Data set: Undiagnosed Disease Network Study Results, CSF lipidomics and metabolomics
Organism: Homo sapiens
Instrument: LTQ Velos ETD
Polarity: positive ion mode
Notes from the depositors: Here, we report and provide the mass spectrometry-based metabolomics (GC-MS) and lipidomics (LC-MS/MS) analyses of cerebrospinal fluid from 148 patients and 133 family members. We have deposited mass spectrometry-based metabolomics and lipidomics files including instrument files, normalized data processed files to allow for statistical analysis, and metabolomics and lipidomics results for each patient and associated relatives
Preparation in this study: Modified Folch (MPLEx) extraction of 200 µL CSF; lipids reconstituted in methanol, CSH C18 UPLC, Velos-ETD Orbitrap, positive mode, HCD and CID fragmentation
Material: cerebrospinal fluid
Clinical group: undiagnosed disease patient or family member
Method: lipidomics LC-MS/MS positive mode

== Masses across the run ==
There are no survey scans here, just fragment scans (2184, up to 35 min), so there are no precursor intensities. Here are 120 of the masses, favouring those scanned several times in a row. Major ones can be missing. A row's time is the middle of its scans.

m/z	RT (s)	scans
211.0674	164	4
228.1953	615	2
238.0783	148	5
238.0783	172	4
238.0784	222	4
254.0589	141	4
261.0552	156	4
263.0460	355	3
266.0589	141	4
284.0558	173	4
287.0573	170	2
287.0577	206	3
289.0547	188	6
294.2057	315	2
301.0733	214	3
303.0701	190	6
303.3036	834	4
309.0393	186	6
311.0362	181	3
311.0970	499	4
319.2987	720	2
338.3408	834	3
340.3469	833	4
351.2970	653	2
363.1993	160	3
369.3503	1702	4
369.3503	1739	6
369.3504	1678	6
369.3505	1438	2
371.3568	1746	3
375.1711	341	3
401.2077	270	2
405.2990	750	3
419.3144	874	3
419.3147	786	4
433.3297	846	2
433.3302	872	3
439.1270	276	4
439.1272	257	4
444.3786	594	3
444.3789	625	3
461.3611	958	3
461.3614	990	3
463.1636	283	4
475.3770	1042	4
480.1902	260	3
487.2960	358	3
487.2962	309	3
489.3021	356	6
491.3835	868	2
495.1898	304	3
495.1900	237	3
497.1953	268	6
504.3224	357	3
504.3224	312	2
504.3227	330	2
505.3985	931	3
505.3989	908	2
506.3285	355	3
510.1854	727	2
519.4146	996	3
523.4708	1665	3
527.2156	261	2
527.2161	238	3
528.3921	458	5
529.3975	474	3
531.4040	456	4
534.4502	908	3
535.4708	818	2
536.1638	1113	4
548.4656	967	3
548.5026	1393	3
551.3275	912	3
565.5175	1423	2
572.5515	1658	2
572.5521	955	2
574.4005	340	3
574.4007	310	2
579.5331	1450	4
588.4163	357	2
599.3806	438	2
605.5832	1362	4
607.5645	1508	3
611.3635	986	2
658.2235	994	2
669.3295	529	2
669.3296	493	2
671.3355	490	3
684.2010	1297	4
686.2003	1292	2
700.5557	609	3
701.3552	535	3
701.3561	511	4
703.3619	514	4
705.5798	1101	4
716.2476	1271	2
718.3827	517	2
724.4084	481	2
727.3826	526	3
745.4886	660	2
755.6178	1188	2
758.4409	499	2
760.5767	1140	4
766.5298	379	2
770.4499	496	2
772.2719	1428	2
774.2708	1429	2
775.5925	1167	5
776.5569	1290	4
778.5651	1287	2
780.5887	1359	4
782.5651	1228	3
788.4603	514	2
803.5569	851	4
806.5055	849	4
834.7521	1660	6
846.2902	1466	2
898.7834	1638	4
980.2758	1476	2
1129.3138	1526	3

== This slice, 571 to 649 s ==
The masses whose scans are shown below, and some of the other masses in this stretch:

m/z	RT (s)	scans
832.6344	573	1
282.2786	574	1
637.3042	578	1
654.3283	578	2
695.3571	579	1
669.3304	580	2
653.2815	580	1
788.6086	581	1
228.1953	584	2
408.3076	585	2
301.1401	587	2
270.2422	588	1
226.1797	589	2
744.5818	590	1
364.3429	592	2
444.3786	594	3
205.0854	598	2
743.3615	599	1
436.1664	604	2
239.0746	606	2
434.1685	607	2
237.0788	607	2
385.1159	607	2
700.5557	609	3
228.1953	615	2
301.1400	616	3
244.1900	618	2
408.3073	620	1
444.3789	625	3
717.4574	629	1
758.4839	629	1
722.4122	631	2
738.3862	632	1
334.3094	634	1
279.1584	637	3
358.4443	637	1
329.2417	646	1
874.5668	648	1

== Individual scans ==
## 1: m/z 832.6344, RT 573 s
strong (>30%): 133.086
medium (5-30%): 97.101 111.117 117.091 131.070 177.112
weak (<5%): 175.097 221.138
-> [M+NH4]+ of C42H86O14; a weak lead is CCCCCCCCCCCCCCCCOCCOCCOCCOCCOCCOCCOCCOCCOCCOCCOCCOCCOCCO or something close to it. (p = 0.56). Likely class: Organooxygen compounds.
Peak formulas, by exact mass:
- 97.101: C7H13+
- 111.117: C8H15+
- 117.091: C6H13O2+
- 131.070: C6H11O3+
- 133.086: C6H13O3+
- 177.112: C8H17O4+

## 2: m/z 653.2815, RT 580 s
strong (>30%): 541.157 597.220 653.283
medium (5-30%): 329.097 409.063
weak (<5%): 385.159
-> Losses from the precursor: C4H8 to 597.220. Ranked ion formulas (unconfirmed): C36H40F3N2O6+ 0.52. Top candidate: [M+H]+ of C36H39F3N2O6. Assuming C36H40F3N2O6+: peaks explained: 597.220 C32H32F3N2O6+, 541.157 C28H24F3N2O6+, 329.097 C22H14FO2+.

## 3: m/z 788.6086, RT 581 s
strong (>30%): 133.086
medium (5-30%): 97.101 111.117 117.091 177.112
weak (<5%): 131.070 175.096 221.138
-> [M+NH4]+ of C40H82O13; a weak lead is CCCCCCCCCCCCCCCCOCCOCCOCCOCCOCCOCCOCCOCCOCCOCCOCCOCCO or something close to it. (p = 0.58). Likely class: Organooxygen compounds.
Peak formulas, by exact mass:
- 97.101: C7H13+
- 111.117: C8H15+
- 117.091: C6H13O2+
- 131.070: C6H11O3+
- 133.086: C6H13O3+
- 177.112: C8H17O4+

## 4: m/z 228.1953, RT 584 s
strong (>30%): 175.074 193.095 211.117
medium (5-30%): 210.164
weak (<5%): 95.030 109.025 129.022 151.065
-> Composition C13H26NO2+; not identified further. This scan alone may not settle the call. Some main peaks are unassigned, so the spectrum may be mixed.

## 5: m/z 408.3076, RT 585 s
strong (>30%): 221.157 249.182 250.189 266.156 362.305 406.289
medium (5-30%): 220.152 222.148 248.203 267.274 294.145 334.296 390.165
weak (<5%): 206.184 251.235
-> Best ion formula, uncertain: C22H43NNaO4+. Another ion of the same compound would help confirm this.

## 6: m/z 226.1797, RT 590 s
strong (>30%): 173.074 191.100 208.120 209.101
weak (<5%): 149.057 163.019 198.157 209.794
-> Composition C13H24NO2+; not identified further. This scan alone may not settle the call. Some main peaks are unassigned, so the spectrum may be mixed.

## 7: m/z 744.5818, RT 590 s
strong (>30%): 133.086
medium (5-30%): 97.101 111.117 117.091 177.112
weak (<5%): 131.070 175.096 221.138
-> [M+NH4]+ of C38H78O12; a weak lead is CCCCCCCCCCCCCCCCOCCOCCOCCOCCOCCOCCOCCOCCOCCOCCOCCO or something close to it. (p = 0.62). Likely class: Organooxygen compounds.
Peak formulas, by exact mass:
- 97.101: C7H13+
- 111.117: C8H15+
- 117.091: C6H13O2+
- 131.070: C6H11O3+
- 133.086: C6H13O3+
- 177.112: C8H17O4+

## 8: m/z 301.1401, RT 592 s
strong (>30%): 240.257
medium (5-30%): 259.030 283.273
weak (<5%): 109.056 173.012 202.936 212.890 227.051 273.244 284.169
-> Best ion formula, uncertain: C16H22NaO4+. This scan alone may not settle the call.

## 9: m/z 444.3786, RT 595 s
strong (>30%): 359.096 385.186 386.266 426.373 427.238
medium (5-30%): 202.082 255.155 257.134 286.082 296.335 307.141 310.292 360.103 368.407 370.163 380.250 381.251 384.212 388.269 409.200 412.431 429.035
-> Best ion formula, uncertain: C24H50N3O4+. This scan alone may not settle the call. Some main peaks are unassigned, so the spectrum may be mixed.

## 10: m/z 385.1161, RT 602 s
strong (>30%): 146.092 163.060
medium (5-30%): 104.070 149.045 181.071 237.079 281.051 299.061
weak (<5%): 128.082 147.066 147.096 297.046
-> Small ions: 163.060 C6H11O5+, 149.045 C5H9O5+, 146.092 C5H12N3O2+, 104.070 C4H10NO2+. Commonly read as 163.060 (hexose oxonium), though other structures fit.

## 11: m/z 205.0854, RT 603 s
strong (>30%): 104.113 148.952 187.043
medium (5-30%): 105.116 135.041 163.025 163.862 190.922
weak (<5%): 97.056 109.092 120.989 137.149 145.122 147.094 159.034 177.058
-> Best ion formula, uncertain: C12H13O3+. This scan alone may not settle the call. Some main peaks are unassigned, so the spectrum may be mixed.

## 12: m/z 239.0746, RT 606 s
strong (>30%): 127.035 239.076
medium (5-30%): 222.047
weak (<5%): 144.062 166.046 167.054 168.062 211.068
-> Ranked ion formulas (unconfirmed): C7H12N4NaO4+ 0.10.

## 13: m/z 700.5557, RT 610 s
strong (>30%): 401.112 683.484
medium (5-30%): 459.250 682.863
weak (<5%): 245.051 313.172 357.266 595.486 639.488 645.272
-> Composition C36H78NO11+; not identified further. This scan alone may not settle the call. Some main peaks are unassigned, so the spectrum may be mixed.

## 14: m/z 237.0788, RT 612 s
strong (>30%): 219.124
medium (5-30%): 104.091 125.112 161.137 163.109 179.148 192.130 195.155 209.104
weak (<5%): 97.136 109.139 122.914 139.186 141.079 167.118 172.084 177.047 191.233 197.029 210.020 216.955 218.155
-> Best ion formula, uncertain: C12H14ClN2O+. This scan alone may not settle the call. Some main peaks are unassigned, so the spectrum may be mixed.

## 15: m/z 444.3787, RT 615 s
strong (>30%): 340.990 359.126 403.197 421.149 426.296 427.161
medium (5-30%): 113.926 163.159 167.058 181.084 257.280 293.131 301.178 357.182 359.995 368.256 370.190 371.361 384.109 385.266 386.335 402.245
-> Reads as siloxane background ion. This scan alone may not settle the call. (p = 0.93)

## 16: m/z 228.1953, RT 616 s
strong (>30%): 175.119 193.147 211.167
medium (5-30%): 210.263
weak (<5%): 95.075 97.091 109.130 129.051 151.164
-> Best ion formula, uncertain: C13H26NO2+. This scan alone may not settle the call.

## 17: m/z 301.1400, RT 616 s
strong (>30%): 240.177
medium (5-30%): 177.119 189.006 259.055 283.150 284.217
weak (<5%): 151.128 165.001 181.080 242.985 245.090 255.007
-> Composition C16H22NaO4+; not identified further. Another ion of the same compound would help confirm this.

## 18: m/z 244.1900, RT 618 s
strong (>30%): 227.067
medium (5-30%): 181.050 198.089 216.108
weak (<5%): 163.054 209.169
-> Best ion formula, uncertain: C13H26NO3+. Some main peaks are unassigned, so the spectrum may be mixed.

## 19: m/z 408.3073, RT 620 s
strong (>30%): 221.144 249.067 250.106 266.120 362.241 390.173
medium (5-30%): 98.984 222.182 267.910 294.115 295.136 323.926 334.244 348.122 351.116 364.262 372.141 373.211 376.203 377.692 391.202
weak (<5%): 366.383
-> Best ion formula, uncertain: C22H43NNaO4+. This scan alone may not settle the call. Some main peaks are unassigned, so the spectrum may be mixed.

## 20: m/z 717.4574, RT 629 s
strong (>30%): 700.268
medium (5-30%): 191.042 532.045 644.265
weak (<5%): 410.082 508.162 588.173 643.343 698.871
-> Best ion formula, uncertain: C42H61N4O6+. This scan alone may not settle the call. Some main peaks are unassigned, so the spectrum may be mixed.

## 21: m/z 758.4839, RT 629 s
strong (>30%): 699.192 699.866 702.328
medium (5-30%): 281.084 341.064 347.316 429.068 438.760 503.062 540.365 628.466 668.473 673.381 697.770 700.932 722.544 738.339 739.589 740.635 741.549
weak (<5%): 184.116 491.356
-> Best ion formula, uncertain: C44H64N5O6+. Another ion of the same compound would help confirm this. Some main peaks are unassigned, so the spectrum may be mixed.

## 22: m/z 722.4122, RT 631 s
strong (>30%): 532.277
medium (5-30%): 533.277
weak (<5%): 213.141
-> Best ion formula, uncertain: C42H57N3NaO6+. (p = 0.79). Likely class: Benzene and substituted derivatives.
Peak formulas, by exact mass:
- 532.277: C29H39N3NaO5+
- 533.277: C33H38N2NaO3+

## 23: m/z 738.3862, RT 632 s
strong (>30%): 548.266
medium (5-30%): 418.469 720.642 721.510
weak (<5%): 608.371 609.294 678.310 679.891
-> Tentatively Antioxidant TH-1790, Cc1cc(C(C)(C)C)c(O)c(C)c1Cn1c(=O)n(Cc2c(C)cc(C(C)(C)C)c(O)c2C)c(=O)n(Cc2c(C)cc(C(C)(C)C)c(O)c2C)c1=O (C42H57N3O6, [M+K]+). Another ion of the same compound would help confirm this. (p = 0.63).
Peak formulas, by exact mass:
- 548.266: C33H39KN3O2+

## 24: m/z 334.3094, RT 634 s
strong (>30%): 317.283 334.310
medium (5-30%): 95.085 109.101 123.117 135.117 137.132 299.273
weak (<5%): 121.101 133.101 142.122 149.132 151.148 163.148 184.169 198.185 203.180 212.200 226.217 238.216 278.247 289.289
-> Composition C22H40NO+; not identified further. (p = 1.00).
Peak formulas, by exact mass:
- 95.085: C7H11+
- 109.101: C8H13+
- 121.101: C9H13+
- 123.117: C9H15+
- 135.117: C10H15+
- 137.132: C10H17+
- 149.132: C11H17+
- 151.148: C11H19+
- 163.148: C12H19+
- 212.200: C13H26NO+
- 289.289: C21H37+ (CH3NO lost)
- 299.273: C22H35+ (H2O + NH3 lost)
- 317.283: C22H37O+ (NH3 lost)
- 334.310: precursor

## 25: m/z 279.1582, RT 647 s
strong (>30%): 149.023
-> Likely formula C16H22O4 ([M+H]+, ion C16H23O4+). (p = 0.86). Likely class: Benzene and substituted derivatives.
Chance of each structure for C16H22O4 [M+H]+:
- Diisobutyl phthalate, CC(C)COC(=O)c1ccccc1C(=O)OCC(C)C 0.20
- Dibutyl phthalate, CCCCOC(=O)c1ccccc1C(=O)OCCCC 0.06
- Octyl hydrogen phthalate, CCCCCCCCOC(=O)c1ccccc1C(=O)O 0.05
- something else 0.69
Peak formulas, by exact mass:
- 149.023: C8H5O3+

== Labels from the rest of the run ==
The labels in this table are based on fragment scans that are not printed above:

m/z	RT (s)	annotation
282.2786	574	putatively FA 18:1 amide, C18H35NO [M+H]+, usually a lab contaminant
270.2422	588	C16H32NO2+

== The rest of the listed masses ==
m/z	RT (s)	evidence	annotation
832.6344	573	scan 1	tentatively CCCCCCCCCCCCCCCCOCCOCCOCCOCCOCCOCCOCCOCCOCCOCCOCCOCCOCCO or an isomer, C42H86O14 [M+NH4]+, usually a lab contaminant
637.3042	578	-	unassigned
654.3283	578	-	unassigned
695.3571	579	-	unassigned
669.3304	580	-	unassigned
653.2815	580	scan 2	unassigned
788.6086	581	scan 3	tentatively CCCCCCCCCCCCCCCCOCCOCCOCCOCCOCCOCCOCCOCCOCCOCCOCCOCCO or an isomer, C40H82O13 [M+NH4]+, usually a lab contaminant
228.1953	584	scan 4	probably C13H26NO2+ (the spectrum may be mixed)
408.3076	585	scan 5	tentatively C22H43NNaO4+
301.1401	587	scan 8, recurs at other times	tentatively C16H22NaO4+ (perhaps background, or a peak's tail)
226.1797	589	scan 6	probably C13H24NO2+ (the spectrum may be mixed)
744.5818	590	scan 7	tentatively CCCCCCCCCCCCCCCCOCCOCCOCCOCCOCCOCCOCCOCCOCCOCCOCCO or an isomer, C38H78O12 [M+NH4]+, usually a lab contaminant
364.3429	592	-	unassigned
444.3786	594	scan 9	tentatively C24H50N3O4+ (the spectrum may be mixed)
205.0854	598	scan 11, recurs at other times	tentatively C12H13O3+ (the spectrum may be mixed) (perhaps background, or a peak's tail)
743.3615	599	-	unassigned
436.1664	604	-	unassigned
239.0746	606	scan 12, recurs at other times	unassigned (perhaps background, or a peak's tail)
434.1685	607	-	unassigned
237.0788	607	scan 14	tentatively C12H14ClN2O+ (the spectrum may be mixed)
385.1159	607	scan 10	unassigned
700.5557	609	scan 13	probably C36H78NO11+ (the spectrum may be mixed)
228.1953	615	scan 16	tentatively C13H26NO2+
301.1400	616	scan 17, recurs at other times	probably C16H22NaO4+ (perhaps background, or a peak's tail)
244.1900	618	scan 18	tentatively C13H26NO3+ (the spectrum may be mixed)
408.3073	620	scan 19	tentatively C22H43NNaO4+ (the spectrum may be mixed)
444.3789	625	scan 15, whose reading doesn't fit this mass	unassigned
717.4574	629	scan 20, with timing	probably [M+NH4]+ of the molecule that gives 738.3862 (tentatively Antioxidant TH-1790), usually a lab contaminant
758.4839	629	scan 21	tentatively C44H64N5O6+ (the spectrum may be mixed)
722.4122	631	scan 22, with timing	probably [M+Na]+ of the molecule that gives 738.3862 (tentatively Antioxidant TH-1790), usually a lab contaminant
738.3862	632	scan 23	tentatively Antioxidant TH-1790, C42H57N3O6 [M+K]+, usually a lab contaminant
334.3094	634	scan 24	C22H40NO+
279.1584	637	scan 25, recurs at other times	probably C16H22O4 [M+H]+ (perhaps background, or a peak's tail)
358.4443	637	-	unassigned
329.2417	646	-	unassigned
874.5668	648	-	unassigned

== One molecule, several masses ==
- At 632 s, 3 masses probably come from one molecule, tentatively Antioxidant TH-1790 (C42H57N3O6), usually a lab contaminant: 738.3862 [M+K]+, 722.4122 [M+Na]+ and 717.4574 [M+NH4]+.